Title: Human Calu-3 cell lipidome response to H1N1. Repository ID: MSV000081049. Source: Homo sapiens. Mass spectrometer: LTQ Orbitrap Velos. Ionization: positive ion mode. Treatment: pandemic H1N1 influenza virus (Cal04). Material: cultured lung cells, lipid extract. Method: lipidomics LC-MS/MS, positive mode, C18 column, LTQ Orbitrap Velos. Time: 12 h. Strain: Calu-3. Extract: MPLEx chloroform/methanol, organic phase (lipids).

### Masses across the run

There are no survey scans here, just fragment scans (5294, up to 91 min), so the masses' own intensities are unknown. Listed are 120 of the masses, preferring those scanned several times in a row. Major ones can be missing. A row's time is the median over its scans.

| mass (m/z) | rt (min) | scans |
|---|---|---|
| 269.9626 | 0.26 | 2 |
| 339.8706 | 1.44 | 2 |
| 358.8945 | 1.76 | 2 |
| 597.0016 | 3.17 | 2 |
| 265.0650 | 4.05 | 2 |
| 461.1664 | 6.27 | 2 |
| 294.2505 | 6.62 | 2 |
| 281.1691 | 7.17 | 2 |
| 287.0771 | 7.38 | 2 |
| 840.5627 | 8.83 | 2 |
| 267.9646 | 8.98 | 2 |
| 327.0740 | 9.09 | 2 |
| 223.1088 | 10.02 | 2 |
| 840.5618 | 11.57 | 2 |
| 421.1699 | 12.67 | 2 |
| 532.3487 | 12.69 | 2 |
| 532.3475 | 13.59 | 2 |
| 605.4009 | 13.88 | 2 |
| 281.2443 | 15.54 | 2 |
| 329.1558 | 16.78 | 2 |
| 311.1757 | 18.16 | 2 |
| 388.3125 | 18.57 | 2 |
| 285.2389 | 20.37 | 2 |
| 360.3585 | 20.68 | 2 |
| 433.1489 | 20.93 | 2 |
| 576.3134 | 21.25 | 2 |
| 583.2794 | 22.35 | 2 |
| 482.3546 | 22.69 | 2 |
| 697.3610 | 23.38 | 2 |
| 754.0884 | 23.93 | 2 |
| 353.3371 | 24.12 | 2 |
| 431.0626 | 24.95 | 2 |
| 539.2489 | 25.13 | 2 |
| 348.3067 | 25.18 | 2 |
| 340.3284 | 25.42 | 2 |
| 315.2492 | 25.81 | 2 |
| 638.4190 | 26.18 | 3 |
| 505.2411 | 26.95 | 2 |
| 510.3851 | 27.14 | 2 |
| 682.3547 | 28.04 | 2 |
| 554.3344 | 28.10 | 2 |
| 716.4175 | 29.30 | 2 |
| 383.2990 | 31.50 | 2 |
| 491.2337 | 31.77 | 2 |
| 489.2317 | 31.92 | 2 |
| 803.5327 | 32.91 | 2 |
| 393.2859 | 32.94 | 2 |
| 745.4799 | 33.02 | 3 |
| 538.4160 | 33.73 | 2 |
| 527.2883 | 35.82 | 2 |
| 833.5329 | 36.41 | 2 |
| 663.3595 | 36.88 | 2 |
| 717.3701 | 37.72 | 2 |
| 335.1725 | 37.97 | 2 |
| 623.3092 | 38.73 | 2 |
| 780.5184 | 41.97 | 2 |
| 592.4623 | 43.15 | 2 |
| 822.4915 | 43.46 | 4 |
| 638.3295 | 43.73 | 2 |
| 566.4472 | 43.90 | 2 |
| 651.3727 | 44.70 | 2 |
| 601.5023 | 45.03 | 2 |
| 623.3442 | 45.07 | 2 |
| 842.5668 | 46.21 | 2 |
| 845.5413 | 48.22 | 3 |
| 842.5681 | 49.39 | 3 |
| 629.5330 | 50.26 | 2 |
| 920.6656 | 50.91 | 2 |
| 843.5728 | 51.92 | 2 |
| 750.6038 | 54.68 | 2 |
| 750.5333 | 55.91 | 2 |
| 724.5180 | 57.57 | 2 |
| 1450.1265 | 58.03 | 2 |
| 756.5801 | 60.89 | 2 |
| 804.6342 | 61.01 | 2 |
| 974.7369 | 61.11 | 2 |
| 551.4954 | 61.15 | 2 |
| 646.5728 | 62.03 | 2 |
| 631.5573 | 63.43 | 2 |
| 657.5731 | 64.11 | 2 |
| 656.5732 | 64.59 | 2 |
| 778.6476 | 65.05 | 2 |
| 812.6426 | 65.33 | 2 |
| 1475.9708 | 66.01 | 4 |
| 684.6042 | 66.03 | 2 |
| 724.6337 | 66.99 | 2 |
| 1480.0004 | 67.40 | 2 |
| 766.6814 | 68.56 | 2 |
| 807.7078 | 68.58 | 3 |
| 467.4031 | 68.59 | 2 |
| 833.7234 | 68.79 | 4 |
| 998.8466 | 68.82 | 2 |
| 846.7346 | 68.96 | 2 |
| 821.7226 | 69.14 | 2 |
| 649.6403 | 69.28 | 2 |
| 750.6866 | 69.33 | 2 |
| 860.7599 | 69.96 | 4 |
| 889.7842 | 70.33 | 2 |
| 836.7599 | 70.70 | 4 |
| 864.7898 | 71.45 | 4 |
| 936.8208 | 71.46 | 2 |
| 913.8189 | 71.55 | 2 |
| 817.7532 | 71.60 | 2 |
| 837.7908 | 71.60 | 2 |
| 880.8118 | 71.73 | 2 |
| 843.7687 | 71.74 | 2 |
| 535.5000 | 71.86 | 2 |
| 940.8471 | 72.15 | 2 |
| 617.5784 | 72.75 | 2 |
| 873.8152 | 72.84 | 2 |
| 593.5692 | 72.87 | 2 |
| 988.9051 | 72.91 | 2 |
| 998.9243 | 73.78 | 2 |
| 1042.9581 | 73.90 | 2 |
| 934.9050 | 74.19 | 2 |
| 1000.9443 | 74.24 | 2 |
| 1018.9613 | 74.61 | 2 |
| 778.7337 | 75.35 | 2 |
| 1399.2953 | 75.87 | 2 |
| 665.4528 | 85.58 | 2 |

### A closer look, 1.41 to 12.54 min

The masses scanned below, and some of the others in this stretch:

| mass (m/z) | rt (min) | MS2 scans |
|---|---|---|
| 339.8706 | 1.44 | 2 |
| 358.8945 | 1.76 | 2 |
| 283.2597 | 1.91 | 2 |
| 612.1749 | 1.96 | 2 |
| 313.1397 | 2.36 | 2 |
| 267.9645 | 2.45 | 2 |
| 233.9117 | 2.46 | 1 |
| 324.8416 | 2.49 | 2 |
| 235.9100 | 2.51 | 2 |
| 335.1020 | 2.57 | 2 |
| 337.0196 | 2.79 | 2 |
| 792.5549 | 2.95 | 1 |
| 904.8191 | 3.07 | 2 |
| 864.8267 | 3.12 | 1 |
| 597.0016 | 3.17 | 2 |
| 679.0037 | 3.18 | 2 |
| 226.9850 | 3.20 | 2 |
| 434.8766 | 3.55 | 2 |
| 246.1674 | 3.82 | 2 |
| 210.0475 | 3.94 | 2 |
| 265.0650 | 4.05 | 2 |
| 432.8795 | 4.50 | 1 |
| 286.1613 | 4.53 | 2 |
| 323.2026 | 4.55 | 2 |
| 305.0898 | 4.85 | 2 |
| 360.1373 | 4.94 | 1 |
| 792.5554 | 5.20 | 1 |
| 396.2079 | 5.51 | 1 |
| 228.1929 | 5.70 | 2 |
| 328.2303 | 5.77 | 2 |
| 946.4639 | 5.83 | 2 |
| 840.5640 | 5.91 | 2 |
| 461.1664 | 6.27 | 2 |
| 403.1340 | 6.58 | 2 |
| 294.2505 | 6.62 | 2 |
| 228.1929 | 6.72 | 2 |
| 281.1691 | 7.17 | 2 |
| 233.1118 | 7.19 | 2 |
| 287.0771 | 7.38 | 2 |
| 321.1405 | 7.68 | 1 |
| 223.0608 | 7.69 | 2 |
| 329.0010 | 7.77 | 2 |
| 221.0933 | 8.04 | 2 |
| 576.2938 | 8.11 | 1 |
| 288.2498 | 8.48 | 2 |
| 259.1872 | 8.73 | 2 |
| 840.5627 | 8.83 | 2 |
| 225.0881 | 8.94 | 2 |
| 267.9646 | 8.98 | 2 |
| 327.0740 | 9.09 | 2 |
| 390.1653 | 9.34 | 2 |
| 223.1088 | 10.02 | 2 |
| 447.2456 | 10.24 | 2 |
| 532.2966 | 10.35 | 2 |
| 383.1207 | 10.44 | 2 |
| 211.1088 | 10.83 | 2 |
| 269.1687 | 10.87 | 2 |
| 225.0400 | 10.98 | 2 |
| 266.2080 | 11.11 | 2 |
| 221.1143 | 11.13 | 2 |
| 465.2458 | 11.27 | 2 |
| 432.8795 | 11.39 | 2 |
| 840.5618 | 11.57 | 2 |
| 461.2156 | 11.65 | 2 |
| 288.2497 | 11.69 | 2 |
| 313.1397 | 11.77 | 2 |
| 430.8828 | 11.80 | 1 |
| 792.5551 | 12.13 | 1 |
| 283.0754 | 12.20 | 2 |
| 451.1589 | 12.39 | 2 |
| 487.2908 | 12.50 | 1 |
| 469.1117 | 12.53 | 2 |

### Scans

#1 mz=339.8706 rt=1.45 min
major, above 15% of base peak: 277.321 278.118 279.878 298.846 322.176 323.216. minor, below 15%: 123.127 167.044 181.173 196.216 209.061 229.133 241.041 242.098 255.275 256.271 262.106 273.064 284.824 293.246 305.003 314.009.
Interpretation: Reads as inorganic or metal-containing ion. A better scan would help confirm this. Confidence 0.77.

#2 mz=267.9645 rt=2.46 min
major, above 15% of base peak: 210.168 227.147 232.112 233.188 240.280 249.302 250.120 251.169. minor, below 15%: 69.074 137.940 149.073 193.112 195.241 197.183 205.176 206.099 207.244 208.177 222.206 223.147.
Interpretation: Reads as inorganic or metal-containing ion. A better scan would help confirm this. Confidence 0.78.

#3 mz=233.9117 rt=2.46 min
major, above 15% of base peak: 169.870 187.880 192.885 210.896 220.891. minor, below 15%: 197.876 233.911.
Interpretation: Reads as inorganic or metal-containing ion. Confidence 0.80.

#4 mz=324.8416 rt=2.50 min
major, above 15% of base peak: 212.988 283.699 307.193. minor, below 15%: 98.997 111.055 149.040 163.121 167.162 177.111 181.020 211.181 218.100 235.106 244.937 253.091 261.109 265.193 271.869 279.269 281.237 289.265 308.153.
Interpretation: Reads as inorganic or metal-containing ion. A better scan would help confirm this. Confidence 0.78.

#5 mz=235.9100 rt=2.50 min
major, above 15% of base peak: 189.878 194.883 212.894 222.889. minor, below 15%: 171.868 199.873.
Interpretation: Reads as inorganic or metal-containing ion. Confidence 0.80.

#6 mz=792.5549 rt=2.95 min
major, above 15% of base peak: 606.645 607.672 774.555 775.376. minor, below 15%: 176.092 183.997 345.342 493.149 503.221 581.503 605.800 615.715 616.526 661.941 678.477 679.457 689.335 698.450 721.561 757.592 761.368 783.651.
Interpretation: Best ion formula, uncertain: C45H79NO8P+. A better scan would help confirm this. Much of the strong signal is not assigned to this ion.

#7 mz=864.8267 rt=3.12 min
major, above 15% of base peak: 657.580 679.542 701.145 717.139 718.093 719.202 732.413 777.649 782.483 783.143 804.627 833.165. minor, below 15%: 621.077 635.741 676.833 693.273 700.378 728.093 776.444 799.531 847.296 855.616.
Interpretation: Best ion formula, uncertain: C55H108NO5+. The selected precursor is its M+2 isotope peak.

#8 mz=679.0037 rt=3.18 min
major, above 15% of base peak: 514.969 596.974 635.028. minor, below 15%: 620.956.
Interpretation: Reads as inorganic or metal-containing ion. Confidence 0.65.

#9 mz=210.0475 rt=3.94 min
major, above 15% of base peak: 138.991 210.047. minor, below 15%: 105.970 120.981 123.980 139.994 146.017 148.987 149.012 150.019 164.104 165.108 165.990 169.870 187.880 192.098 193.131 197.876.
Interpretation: Likely calcium adduct ion: CaC5H16NO3S+. Confidence 0.50.

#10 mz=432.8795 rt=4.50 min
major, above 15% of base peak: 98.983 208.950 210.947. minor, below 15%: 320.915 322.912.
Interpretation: Reads as inorganic or metal-containing ion. Confidence 0.80.

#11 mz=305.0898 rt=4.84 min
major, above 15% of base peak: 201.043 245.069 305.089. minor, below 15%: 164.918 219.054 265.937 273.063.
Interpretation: Precursor loses C2H4O2 to 245.069. Formula candidates: C11H18N2O6P+ 0.19.

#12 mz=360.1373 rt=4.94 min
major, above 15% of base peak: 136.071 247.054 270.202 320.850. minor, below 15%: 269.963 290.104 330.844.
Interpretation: Formula candidates: C18H22N3O3S+ 0.12.

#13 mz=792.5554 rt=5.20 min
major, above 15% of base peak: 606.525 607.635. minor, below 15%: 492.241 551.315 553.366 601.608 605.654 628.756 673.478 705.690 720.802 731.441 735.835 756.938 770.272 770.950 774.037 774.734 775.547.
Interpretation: Best ion formula, uncertain: C45H79NO8P+. A better scan would help confirm this. Much of the strong signal is not assigned to this ion.

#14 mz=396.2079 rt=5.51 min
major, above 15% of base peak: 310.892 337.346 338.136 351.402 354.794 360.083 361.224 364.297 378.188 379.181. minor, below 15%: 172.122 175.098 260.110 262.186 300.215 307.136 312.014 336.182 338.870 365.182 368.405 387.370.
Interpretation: Best ion formula, uncertain: C23H27FN3O2+. A better scan would help confirm this. Much of the strong signal is not assigned to this ion.

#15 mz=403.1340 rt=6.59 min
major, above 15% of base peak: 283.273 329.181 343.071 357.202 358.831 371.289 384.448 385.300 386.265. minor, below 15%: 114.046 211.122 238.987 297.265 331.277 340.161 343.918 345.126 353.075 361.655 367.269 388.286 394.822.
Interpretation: Unassigned.

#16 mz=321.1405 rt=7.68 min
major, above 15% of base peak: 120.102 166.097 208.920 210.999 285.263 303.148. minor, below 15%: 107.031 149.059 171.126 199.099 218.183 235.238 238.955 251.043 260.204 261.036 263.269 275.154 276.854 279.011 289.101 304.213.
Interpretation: Low-mass fragments fit 120.102 C5H14NO2+.

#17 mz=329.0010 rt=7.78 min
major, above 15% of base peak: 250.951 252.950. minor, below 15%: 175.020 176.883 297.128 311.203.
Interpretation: Ion C10H14KN2O4S2+, likely [M+K]+ of C10H14N2O4S2; structure open. Confidence 0.93. Likely class: Benzene and substituted derivatives. A better scan would help confirm this.
Assigned peaks: m/z 252.950 C7H6KN2O2S2+ (loss of C3H8O2)

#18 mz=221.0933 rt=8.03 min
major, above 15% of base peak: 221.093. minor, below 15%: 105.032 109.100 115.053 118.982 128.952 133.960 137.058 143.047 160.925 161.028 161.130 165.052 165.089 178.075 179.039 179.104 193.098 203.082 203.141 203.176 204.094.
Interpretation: Precursor loses H2O to 203.082, CO to 193.098, C6H6 to 143.047.

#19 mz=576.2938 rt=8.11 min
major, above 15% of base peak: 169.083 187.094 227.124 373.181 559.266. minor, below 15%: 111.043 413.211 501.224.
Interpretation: Precursor loses NH3 to 559.266.

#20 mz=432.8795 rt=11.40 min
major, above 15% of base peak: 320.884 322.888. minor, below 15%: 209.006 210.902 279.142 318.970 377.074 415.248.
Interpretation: Reads as inorganic or metal-containing ion. A better scan would help confirm this. Confidence 0.78.

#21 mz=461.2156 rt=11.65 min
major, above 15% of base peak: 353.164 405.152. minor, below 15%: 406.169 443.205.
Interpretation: Precursor loses H2O to 443.205, C4H8 to 405.152. Formula candidates: C19H34N4O7P+ 0.36; C24H30N4NaO4+ 0.11.

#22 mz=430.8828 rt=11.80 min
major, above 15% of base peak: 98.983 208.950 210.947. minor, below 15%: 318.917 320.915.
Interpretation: Reads as inorganic or metal-containing ion. Confidence 0.80.

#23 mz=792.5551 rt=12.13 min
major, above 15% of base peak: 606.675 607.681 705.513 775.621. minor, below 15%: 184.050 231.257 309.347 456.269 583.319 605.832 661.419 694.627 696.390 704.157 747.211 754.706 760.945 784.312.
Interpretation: Best ion formula, uncertain: C45H79NO8P+. Much of the strong signal is not assigned to this ion.

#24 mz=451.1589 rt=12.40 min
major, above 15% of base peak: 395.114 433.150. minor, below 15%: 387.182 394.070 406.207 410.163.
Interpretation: Formula candidates: C22H27O10+ 0.92. The first would be C22H26O10 as [M+H]+.

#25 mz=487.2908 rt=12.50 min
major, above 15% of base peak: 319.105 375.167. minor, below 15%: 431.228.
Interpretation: Precursor loses C4H8 to 431.228. Formula candidates: C26H39N4O5+ 0.11.

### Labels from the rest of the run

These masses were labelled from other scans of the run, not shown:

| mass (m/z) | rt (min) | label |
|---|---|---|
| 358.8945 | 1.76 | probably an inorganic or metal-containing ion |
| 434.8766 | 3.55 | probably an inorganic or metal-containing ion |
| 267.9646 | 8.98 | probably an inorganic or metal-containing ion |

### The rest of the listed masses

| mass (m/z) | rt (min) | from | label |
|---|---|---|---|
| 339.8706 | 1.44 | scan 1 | probably an inorganic or metal-containing ion |
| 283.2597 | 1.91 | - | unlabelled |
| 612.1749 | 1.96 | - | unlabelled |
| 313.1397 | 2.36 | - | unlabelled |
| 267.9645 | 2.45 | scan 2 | probably an inorganic or metal-containing ion |
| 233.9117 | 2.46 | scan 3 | probably an inorganic or metal-containing ion |
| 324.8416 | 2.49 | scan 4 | probably an inorganic or metal-containing ion |
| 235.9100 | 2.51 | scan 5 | probably an inorganic or metal-containing ion |
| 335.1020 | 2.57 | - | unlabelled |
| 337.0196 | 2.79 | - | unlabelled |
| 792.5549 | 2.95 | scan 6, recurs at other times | tentatively C45H79NO8P+ (the spectrum may be mixed) (perhaps background, or a peak's tail) |
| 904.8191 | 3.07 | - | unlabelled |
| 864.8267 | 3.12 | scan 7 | perhaps an isotope peak of C55H108NO5+ |
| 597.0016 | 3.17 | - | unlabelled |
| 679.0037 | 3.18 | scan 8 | probably an inorganic or metal-containing ion |
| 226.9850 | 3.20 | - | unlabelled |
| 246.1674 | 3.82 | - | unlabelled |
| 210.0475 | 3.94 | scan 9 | probably a calcium adduct ion |
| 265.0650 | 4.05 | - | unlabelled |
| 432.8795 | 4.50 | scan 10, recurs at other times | probably an inorganic or metal-containing ion (perhaps background, or a peak's tail) |
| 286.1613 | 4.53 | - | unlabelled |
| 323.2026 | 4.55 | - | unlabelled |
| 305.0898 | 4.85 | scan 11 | unlabelled |
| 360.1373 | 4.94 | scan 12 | unlabelled |
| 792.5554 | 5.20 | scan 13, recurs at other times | tentatively C45H79NO8P+ (the spectrum may be mixed) (perhaps background, or a peak's tail) |
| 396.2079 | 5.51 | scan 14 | tentatively C23H27FN3O2+ (the spectrum may be mixed) |
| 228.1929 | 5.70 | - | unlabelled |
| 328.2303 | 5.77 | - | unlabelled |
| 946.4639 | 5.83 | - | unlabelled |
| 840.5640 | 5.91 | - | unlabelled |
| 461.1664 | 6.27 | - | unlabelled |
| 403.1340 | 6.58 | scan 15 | unlabelled |
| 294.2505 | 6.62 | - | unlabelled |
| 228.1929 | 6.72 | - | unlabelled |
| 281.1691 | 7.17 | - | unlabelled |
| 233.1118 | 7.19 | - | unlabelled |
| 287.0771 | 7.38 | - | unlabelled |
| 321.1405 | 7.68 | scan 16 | unlabelled |
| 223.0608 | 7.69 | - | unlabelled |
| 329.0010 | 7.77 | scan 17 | probably C10H14N2O4S2 [M+K]+ |
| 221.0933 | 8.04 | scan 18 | unlabelled |
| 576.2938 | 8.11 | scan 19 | unlabelled |
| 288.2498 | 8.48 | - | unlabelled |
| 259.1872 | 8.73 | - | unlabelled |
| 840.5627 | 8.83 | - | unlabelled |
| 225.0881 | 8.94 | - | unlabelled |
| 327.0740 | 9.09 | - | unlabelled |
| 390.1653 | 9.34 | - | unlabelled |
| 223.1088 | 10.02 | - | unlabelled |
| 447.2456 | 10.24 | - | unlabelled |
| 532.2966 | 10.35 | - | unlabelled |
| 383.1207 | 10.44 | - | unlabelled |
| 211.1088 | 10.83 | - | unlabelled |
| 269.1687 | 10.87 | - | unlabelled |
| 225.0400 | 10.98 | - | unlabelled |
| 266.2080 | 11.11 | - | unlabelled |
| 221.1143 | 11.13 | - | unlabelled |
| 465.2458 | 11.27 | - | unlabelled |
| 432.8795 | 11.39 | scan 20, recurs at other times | probably an inorganic or metal-containing ion (perhaps background, or a peak's tail) |
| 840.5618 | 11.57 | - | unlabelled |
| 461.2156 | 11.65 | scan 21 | unlabelled |
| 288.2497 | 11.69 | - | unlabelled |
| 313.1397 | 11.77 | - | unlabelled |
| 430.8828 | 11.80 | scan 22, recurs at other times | probably an inorganic or metal-containing ion (perhaps background, or a peak's tail) |
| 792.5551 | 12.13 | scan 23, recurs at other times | tentatively C45H79NO8P+ (the spectrum may be mixed) (perhaps background, or a peak's tail) |
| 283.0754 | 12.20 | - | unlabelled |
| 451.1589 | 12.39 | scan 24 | unlabelled |
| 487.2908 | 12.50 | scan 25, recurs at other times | unlabelled (perhaps background, or a peak's tail) |
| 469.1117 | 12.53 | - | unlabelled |